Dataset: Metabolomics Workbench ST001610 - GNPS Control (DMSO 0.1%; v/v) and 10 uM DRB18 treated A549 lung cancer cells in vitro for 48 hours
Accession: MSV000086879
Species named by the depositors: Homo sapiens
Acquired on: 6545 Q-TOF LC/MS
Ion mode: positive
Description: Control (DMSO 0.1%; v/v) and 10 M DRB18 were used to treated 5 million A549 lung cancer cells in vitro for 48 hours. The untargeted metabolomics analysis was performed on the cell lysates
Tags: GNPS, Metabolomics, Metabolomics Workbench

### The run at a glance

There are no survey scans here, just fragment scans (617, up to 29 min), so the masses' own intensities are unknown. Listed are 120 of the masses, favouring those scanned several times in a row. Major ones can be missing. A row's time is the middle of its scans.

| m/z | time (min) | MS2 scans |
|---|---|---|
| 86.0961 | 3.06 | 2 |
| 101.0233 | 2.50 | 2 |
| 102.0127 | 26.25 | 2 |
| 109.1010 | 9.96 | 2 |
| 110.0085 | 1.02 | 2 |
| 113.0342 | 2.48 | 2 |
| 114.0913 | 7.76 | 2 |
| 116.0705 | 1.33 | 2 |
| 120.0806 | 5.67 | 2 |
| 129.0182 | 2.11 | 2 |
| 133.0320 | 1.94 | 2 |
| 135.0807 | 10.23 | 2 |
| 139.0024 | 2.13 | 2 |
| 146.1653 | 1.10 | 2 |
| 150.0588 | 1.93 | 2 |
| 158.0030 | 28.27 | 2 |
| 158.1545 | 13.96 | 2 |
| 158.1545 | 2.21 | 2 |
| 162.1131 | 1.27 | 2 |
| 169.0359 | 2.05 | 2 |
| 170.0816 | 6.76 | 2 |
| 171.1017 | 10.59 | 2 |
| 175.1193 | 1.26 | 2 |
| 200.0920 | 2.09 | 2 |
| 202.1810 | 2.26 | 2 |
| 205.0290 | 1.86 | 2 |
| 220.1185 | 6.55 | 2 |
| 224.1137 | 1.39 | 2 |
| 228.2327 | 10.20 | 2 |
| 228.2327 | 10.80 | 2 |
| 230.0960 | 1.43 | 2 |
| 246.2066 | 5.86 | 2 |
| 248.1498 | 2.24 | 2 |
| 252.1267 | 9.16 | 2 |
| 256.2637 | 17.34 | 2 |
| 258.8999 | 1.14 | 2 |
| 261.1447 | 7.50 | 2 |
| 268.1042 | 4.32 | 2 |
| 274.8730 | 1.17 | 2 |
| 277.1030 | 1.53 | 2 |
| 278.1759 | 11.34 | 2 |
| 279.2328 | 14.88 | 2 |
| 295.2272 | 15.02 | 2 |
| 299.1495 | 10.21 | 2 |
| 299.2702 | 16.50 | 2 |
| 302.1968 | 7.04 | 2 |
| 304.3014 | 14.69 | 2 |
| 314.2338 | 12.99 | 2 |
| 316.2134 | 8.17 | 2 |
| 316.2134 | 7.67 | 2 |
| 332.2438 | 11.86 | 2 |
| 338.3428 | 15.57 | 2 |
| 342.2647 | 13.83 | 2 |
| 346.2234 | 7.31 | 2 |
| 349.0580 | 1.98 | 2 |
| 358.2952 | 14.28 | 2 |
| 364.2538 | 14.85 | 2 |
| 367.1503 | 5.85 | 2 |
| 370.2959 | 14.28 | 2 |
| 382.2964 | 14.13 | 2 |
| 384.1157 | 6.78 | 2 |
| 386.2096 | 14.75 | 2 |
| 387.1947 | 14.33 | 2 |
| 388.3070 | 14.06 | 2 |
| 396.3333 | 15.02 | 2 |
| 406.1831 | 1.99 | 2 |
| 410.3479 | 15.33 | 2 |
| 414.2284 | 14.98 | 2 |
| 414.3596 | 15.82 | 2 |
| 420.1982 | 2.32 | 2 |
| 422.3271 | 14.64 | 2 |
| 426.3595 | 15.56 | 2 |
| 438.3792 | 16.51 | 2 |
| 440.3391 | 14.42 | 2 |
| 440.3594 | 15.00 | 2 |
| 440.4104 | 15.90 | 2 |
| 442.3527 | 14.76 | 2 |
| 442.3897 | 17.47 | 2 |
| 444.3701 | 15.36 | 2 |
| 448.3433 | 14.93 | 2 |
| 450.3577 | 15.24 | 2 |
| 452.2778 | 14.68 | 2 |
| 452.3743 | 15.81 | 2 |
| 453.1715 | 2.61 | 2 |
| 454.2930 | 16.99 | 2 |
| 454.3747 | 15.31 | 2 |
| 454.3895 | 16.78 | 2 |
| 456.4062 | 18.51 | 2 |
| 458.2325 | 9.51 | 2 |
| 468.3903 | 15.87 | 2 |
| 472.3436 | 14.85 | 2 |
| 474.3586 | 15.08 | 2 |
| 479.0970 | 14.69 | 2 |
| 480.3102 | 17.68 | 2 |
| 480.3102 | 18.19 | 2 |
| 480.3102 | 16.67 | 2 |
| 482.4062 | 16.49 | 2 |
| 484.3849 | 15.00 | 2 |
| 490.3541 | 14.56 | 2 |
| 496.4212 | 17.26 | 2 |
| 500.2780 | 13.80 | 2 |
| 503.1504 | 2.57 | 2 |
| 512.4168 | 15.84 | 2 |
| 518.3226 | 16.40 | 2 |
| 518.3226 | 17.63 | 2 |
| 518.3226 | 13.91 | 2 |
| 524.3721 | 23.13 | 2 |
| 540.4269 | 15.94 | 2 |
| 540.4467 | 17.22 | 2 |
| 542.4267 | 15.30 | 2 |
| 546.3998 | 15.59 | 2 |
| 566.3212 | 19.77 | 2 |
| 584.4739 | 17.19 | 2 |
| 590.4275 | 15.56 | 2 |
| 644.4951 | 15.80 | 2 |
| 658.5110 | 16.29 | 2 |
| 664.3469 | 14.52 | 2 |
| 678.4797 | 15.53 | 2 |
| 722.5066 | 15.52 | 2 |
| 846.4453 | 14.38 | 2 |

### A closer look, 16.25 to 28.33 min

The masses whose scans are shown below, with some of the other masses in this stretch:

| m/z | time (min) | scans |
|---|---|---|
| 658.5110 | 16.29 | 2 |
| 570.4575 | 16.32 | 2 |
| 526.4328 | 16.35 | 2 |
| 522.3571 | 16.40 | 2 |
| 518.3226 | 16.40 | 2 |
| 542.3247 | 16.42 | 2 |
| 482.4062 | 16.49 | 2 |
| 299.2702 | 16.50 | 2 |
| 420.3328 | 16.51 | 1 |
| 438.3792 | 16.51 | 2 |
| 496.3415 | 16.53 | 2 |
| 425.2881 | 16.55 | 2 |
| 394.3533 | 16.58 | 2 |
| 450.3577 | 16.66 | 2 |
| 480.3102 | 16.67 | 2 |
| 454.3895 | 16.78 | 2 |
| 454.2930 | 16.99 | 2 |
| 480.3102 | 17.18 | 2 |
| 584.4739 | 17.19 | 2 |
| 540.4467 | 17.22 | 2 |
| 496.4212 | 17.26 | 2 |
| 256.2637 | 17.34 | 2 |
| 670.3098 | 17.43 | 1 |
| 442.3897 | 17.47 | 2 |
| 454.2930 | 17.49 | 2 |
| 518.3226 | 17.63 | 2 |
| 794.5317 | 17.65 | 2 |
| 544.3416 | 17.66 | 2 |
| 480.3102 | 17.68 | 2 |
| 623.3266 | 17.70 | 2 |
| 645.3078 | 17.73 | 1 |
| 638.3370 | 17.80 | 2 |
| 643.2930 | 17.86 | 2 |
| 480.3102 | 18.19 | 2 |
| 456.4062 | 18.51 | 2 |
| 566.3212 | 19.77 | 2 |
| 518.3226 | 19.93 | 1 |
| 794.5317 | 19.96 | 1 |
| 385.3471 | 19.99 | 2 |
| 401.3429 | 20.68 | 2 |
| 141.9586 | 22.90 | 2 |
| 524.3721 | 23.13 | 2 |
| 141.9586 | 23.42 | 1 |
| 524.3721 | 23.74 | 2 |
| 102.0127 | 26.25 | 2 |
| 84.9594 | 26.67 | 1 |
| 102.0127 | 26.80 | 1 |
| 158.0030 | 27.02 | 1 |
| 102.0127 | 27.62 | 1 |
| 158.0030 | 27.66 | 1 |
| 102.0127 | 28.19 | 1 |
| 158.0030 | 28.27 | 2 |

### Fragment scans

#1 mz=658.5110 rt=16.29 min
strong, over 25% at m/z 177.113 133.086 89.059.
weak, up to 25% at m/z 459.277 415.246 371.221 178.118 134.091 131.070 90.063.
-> By mass alone: 133.086 C6H13O3+, 131.070 C6H11O3+, 89.059 C4H9O2+. No confident formula. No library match.

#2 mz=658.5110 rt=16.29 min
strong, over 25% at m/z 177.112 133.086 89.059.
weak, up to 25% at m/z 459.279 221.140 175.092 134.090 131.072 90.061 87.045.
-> Likely formula C33H68O11 ([M+NH4]+, ion C33H72NO11+).
Peak formulas, by exact mass:
459.279: C20H43O11+
177.112: C8H17O4+
133.086: C6H13O3+
89.059: C4H9O2+
Candidates for C33H68O11 [M+NH4]+, with the chance of each:
C13-Alcohol-10-ethoxylate, CCCCCCCCCCCCCOCCOCCOCCOCCOCCOCCOCCOCCOCCOCCO (0.23)
CCCCCCCCCCCC(C)OCCOCCOCCOCCOCCOCCOCCOCCOCCOCCO (0.20)
CC(C)CCCCCCCCCCOCCOCCOCCOCCOCCOCCOCCOCCOCCOCCO (0.05)
not listed (0.52)

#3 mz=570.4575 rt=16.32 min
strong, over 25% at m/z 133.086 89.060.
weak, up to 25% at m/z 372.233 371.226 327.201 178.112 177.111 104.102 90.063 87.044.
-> Likely formula C29H60O9 ([M+NH4]+, ion C29H64NO9+).
Peak formulas, by exact mass:
371.226: C16H35O9+
177.111: C8H17O4+
133.086: C6H13O3+
89.060: C4H9O2+
87.044: C4H7O2+
Candidates for C29H60O9 [M+NH4]+, with the chance of each:
CCCCCCCCCCCC(C)OCCOCCOCCOCCOCCOCCOCCOCCO (0.26)
CCCCCCCCCCCCCOCCOCCOCCOCCOCCOCCOCCOCCO (0.14)
CCCCCCCCCCC(CC)OCCOCCOCCOCCOCCOCCOCCOCCO (in silico) (0.04)
CCCCCCC(CCCCCC)OCCOCCOCCOCCOCCOCCOCCOCCO (in silico) (0.03)
not listed (0.53)

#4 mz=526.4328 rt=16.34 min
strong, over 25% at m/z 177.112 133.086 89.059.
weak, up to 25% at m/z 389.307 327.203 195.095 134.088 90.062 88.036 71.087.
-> Likely formula C27H56O8 ([M+NH4]+, ion C27H60NO8+). This scan alone may not settle the call.
Candidates for C27H56O8 [M+NH4]+, with the chance of each:
CCCCCCCCCCCCCOCCOCCOCCOCCOCCOCCOCCO (0.16)
CCCCCCCCCCCC(C)OCCOCCOCCOCCOCCOCCOCCO (in silico) (0.05)
not listed (0.79)

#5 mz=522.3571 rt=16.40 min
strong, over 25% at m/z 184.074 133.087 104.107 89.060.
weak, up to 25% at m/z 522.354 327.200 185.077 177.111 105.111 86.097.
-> Level 3: LPC 18:1 | C26H52NO7P | [M+H]+.
Peak formulas, by exact mass:
522.354: C26H53NO7P+ (precursor)
184.074: C5H15NO4P+
104.107: C5H14NO+
86.097: C5H12N+

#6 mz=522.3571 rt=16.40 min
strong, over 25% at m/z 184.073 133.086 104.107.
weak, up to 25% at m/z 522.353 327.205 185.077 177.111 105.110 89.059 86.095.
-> lysophosphatidylcholine; LPC 18:1; C26H52NO7P; [M+H]+. Double-bond position and branching are not determined.
Peak formulas, by exact mass:
522.353: C26H53NO7P+ (precursor)
184.073: C5H15NO4P+
104.107: C5H14NO+

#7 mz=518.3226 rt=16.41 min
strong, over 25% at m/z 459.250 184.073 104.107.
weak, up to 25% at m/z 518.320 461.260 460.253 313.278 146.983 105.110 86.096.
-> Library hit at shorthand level: LPC 16:0 | C24H50NO7P | [M+Na]+. Branching and the place of the chain on the backbone are not determined.
Peak formulas, by exact mass:
518.320: C24H50NNaO7P+ (precursor)
459.250: C21H41NaO7P+ loss of C3H9N
146.983: C2H5NaO4P+
104.107: C5H14NO+
86.096: C5H12N+

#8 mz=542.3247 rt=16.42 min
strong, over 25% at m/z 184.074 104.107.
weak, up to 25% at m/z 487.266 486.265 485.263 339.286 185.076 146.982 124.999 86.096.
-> By mass alone: 104.107 C5H14NO+, 86.096 C5H12N+. No confident formula. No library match.

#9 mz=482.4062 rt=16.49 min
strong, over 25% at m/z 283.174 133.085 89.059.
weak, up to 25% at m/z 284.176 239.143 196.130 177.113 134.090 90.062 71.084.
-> Likely formula C25H52O7 ([M+NH4]+, ion C25H56NO7+).
Peak formulas, by exact mass:
283.174: C12H27O7+
Candidates for C25H52O7 [M+NH4]+, with the chance of each:
CCCCCCCCCCCCCOCCOCCOCCOCCOCCOCCO (0.27)
CCCCCCCCCCCC(C)OCCOCCOCCOCCOCCOCCO (in silico) (0.08)
not listed (0.65)

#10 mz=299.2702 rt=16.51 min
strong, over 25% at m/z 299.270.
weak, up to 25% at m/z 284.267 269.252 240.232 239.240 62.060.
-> Ion formula probably C17H35N2O2+.
Peak formulas, by exact mass:
299.270: C17H35N2O2+ (precursor)
240.232: C15H30NO+ loss of C2H5NO
62.060: C2H8NO+

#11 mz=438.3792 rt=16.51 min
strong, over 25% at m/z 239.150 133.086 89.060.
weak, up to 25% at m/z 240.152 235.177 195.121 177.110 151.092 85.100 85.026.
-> Likely formula C23H48O6 ([M+NH4]+, ion C23H52NO6+). Class: Organooxygen compounds.
Peak formulas, by exact mass:
239.150: C10H23O6+
Candidates for C23H48O6 [M+NH4]+, with the chance of each:
2-[2-[2-[2-(2-tridecoxyethoxy)ethoxy]ethoxy]ethoxy]ethanol, CCCCCCCCCCCCCOCCOCCOCCOCCOCCO (0.13)
CCCCCCCCCCCC(C)OCCOCCOCCOCCOCCO (in silico) (0.08)
CCCCCCCC(CCCCC)OCCOCCOCCOCCOCCO (0.03)
not listed (0.76)

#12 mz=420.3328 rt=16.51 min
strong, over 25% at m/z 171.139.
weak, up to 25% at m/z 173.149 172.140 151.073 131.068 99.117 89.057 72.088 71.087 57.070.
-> [M+NH4]+ of C22H42O6, probably Triethylene glycol bis(2-ethylhexanoate), CCCCC(CC)C(=O)OCCOCCOCCOC(=O)C(CC)CCCC.
Peak formulas, by exact mass:
171.139: C10H19O2+ from *CCOC(=O)C(CC)CCCC
57.070: C4H9+ from *CCCC
Candidates for C22H42O6 [M+NH4]+, with the chance of each:
Triethylene glycol bis(2-ethylhexanoate), CCCCC(CC)C(=O)OCCOCCOCCOC(=O)C(CC)CCCC (0.86)
not listed (0.14)

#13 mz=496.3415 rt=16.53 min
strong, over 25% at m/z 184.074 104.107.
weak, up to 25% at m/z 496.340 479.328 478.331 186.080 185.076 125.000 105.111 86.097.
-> lysophosphatidylcholine; LPC 16:0; C24H50NO7P; [M+H]+.
Peak formulas, by exact mass:
496.340: C24H51NO7P+ (precursor)
184.074: C5H15NO4P+
104.107: C5H14NO+
86.097: C5H12N+

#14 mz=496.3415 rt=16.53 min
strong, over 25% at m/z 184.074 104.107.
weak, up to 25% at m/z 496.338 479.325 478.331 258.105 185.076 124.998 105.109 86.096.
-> [M+H]+ of LPC 16:0, C24H50NO7P (rule-based lipid annotation).
Peak formulas, by exact mass:
496.338: C24H51NO7P+ (precursor)
478.331: C24H49NO6P+ loss of H2O
184.074: C5H15NO4P+
104.107: C5H14NO+
86.096: C5H12N+

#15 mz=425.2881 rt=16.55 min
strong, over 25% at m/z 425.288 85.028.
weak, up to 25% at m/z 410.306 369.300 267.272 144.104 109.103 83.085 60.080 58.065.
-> Elutes with scan 12, and the two masses fit one molecule, C22H42O6, as [M+NH4]+ there and [M+Na]+ here. [M+Na]+ of C22H42O6, probably Triethylene glycol bis(2-ethylhexanoate), CCCCC(CC)C(=O)OCCOCCOCCOC(=O)C(CC)CCCC. Another ion of the same compound would help confirm this.
Peak formulas, by exact mass:
425.288: C22H42NaO6+ (precursor)
85.028: C4H5O2+

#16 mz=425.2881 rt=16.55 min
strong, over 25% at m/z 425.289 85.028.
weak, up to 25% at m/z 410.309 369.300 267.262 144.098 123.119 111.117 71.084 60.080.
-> Elutes with scan 12, and together they fit one molecule, C22H42O6, as [M+NH4]+ there and [M+Na]+ here. [M+Na]+ of C22H42O6, probably Triethylene glycol bis(2-ethylhexanoate), CCCCC(CC)C(=O)OCCOCCOCCOC(=O)C(CC)CCCC. Another ion of the same compound would help confirm this.
Peak formulas, by exact mass:
425.289: C22H42NaO6+ (precursor)
85.028: C4H5O2+

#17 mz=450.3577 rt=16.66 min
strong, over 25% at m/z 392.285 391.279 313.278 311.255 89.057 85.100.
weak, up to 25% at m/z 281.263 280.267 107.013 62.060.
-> By mass alone: 62.060 C2H8NO+. No confident formula. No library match.

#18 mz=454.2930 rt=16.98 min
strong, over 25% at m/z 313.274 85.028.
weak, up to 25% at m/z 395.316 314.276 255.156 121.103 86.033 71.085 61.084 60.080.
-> By mass alone: 85.028 C4H5O2+, 60.080 C3H10N+. Candidate ion formulas, none certain: C23H40N3O6+ 0.21. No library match.

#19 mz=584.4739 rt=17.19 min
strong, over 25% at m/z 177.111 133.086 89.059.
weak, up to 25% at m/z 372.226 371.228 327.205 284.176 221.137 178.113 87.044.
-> Tentatively CCCCCCCCCCCCCCOCCOCCOCCOCCOCCOCCOCCOCCO or a related isomer (C30H62O9, [M+NH4]+). Class: Organooxygen compounds.
Peak formulas, by exact mass:
371.228: C16H35O9+
177.111: C8H17O4+
133.086: C6H13O3+
89.059: C4H9O2+
87.044: C4H7O2+

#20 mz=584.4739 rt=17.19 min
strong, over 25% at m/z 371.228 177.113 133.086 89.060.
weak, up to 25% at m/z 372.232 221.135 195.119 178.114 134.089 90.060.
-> Tentatively CCCCCCCCCCCCCCOCCOCCOCCOCCOCCOCCOCCOCCO or a related isomer (C30H62O9, [M+NH4]+).
Peak formulas, by exact mass:
371.228: C16H35O9+
133.086: C6H13O3+
89.060: C4H9O2+

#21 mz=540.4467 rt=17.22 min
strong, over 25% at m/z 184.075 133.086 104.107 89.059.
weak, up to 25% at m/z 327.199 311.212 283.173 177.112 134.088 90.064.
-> By mass alone: 133.086 C6H13O3+, 104.107 C5H14NO+, 89.059 C4H9O2+. No confident formula. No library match.

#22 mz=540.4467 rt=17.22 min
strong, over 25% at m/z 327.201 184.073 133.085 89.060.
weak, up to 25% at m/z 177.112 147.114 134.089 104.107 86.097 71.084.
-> By mass alone: 104.107 C5H14NO+, 89.060 C4H9O2+, 86.097 C5H12N+. No confident formula. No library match.

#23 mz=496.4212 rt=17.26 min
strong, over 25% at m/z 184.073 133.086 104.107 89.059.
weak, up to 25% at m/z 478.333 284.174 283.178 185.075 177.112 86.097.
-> By mass alone: 133.086 C6H13O3+, 104.107 C5H14NO+, 89.059 C4H9O2+, 86.097 C5H12N+. No confident formula. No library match.

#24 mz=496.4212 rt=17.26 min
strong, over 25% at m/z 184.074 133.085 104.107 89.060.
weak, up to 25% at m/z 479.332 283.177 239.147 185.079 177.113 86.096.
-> By mass alone: 104.107 C5H14NO+, 89.060 C4H9O2+, 86.096 C5H12N+. No confident formula. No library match.

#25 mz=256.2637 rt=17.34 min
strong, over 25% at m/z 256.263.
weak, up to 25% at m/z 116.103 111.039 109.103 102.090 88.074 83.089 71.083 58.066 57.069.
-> By mass alone: 58.066 C3H8N+. No confident formula. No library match.

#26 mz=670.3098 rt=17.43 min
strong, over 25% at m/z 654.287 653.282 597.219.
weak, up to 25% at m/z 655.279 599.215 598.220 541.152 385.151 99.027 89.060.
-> Mass differences fit NH3 to 653.282. Candidate ion formulas, none certain: C27H53NNaO14S+ 0.94. If right, neutral C27H53NO14S, [M+Na]+. If C27H53NNaO14S+: fragments: 653.282 C27H50NaO14S+, 597.219 C23H42NaO14S+, 385.151 C15H29O9S+, 99.027 C5H7S+, 89.060 C4H9O2+. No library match.

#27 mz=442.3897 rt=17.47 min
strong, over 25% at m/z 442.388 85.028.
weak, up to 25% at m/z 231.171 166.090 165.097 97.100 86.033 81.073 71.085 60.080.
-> By mass alone: 85.028 C4H5O2+, 71.085 C5H11+. Candidate ion formulas, none certain: C26H52NO4+ 0.28. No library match.

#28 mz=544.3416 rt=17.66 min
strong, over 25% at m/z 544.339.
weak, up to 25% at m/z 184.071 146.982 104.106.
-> Tentatively the lipid LPC 20:4 (C28H50NO7P, [M+H]+).
Peak formulas, by exact mass:
544.339: C28H51NO7P+ (precursor)
104.106: C5H14NO+

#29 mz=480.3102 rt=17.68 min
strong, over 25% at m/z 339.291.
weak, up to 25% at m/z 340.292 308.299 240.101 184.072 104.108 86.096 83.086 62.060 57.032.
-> The ion is C23H47NO7P+. This scan alone may not settle the call.

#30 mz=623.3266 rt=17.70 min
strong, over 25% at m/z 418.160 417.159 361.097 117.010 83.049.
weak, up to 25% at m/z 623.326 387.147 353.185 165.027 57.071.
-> By mass alone: 83.049 C5H7O+. No confident formula. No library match.

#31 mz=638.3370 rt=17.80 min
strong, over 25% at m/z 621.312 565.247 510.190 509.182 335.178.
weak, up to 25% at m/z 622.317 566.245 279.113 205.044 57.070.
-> Ion formula probably C33H54NO7P2+.
Peak formulas, by exact mass:
621.312: C33H51O7P2+ loss of NH3
566.245: C28H42NO7P2+ loss of C5H12
565.247: C29H43O7P2+ loss of C4H11N
335.178: C19H28O3P+
279.113: C15H20O3P+
57.070: C4H9+

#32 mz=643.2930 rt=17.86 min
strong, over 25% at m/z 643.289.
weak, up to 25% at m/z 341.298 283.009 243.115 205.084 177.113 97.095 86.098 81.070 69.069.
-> By mass alone: 81.070 C6H9+. No confident formula. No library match.

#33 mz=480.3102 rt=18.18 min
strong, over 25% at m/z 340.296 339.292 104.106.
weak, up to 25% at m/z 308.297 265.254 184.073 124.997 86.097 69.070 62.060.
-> By mass alone: 86.097 C5H12N+, 69.070 C5H9+, 62.060 C2H8NO+. No confident formula. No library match.

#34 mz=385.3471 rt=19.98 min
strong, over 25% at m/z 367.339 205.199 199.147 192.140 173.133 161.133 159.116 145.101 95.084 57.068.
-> Ion formula probably C27H45O+.

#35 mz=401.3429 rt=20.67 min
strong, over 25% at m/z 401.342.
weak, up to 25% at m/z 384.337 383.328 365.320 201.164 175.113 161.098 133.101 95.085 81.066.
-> The ion is C27H45O2+.

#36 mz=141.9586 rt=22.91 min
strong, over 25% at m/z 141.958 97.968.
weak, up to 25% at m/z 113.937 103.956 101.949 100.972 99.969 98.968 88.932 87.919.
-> Reads as inorganic or metal-containing ion.

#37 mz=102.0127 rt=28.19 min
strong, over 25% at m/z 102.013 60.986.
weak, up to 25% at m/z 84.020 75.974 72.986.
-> Reads as inorganic or metal-containing ion.

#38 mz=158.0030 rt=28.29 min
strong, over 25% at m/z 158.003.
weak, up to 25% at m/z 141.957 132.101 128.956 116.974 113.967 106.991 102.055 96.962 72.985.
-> Reads as inorganic or metal-containing ion.

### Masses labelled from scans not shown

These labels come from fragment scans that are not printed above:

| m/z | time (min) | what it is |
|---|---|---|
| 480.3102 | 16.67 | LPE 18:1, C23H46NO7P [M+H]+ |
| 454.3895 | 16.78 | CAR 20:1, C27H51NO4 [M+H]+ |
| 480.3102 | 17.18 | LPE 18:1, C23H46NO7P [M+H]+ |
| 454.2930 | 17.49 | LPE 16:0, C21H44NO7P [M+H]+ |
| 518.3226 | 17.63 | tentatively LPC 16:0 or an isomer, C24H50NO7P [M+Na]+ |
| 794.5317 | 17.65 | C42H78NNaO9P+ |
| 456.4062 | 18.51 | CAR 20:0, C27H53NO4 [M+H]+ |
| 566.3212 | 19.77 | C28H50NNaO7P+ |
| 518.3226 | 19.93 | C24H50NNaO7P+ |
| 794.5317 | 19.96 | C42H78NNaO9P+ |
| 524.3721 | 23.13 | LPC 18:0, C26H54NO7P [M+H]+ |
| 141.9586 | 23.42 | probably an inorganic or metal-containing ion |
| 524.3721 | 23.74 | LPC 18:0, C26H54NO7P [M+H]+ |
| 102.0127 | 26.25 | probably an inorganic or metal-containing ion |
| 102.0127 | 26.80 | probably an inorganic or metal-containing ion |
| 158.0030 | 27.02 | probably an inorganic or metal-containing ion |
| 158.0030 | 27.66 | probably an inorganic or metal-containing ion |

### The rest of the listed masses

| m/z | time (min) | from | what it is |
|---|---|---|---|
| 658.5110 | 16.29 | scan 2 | probably C33H68O11 [M+NH4]+ |
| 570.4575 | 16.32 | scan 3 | probably C29H60O9 [M+NH4]+, in a PEG-type series, so probably a contaminant |
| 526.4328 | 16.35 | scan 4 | probably C27H56O8 [M+NH4]+, in a PEG-type series, so probably a contaminant |
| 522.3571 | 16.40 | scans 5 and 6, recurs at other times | LPC 18:1, C26H52NO7P [M+H]+ (perhaps background, or a peak's tail) |
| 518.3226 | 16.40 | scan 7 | putatively LPC 16:0, C24H50NO7P [M+Na]+ |
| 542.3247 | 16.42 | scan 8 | unknown |
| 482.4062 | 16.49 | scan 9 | probably C25H52O7 [M+NH4]+, in a PEG-type series, so probably a contaminant |
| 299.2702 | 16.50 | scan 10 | tentatively C17H35N2O2+ |
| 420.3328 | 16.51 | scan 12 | likely Triethylene glycol bis(2-ethylhexanoate), C22H42O6 [M+NH4]+, usually a lab contaminant |
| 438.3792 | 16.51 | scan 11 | probably C23H48O6 [M+NH4]+, in a PEG-type series, so probably a contaminant |
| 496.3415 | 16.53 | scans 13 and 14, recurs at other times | LPC 16:0, C24H50NO7P [M+H]+ (perhaps background, or a peak's tail) |
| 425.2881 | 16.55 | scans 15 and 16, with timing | probably [M+Na]+ of the molecule that gives 420.3328 (likely Triethylene glycol bis(2-ethylhexanoate)), usually a lab contaminant |
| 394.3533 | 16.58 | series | probably a PEG-type polymer or detergent, one of a series 44.026 Da apart in neutral mass |
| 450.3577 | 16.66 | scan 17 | unknown |
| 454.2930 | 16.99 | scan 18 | unknown |
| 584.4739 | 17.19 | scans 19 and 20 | tentatively CCCCCCCCCCCCCCOCCOCCOCCOCCOCCOCCOCCOCCO or an isomer, C30H62O9 [M+NH4]+, usually a lab contaminant |
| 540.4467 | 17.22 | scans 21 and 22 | unknown |
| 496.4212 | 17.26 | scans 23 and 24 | unknown |
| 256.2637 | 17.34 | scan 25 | unknown |
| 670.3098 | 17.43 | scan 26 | unknown |
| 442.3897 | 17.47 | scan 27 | unknown |
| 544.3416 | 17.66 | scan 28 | tentatively LPC 20:4, C28H50NO7P [M+H]+ |
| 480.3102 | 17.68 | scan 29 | probably C23H47NO7P+ |
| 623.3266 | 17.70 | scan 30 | unknown |
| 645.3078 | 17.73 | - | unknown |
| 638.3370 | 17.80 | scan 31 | tentatively C33H54NO7P2+ |
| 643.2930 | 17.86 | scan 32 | unknown |
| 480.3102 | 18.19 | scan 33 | unknown |
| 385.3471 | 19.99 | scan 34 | tentatively C27H45O+ |
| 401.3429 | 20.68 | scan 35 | probably C27H45O2+ |
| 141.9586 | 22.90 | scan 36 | probably an inorganic or metal-containing ion |
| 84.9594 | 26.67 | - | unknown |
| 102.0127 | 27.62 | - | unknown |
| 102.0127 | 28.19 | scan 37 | probably an inorganic or metal-containing ion |
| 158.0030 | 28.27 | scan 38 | probably an inorganic or metal-containing ion |

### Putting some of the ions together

- At 16.51 min, 2 masses probably come from one molecule, likely Triethylene glycol bis(2-ethylhexanoate) (C22H42O6), usually a lab contaminant: 420.3328 [M+NH4]+ and 425.2881 [M+Na]+.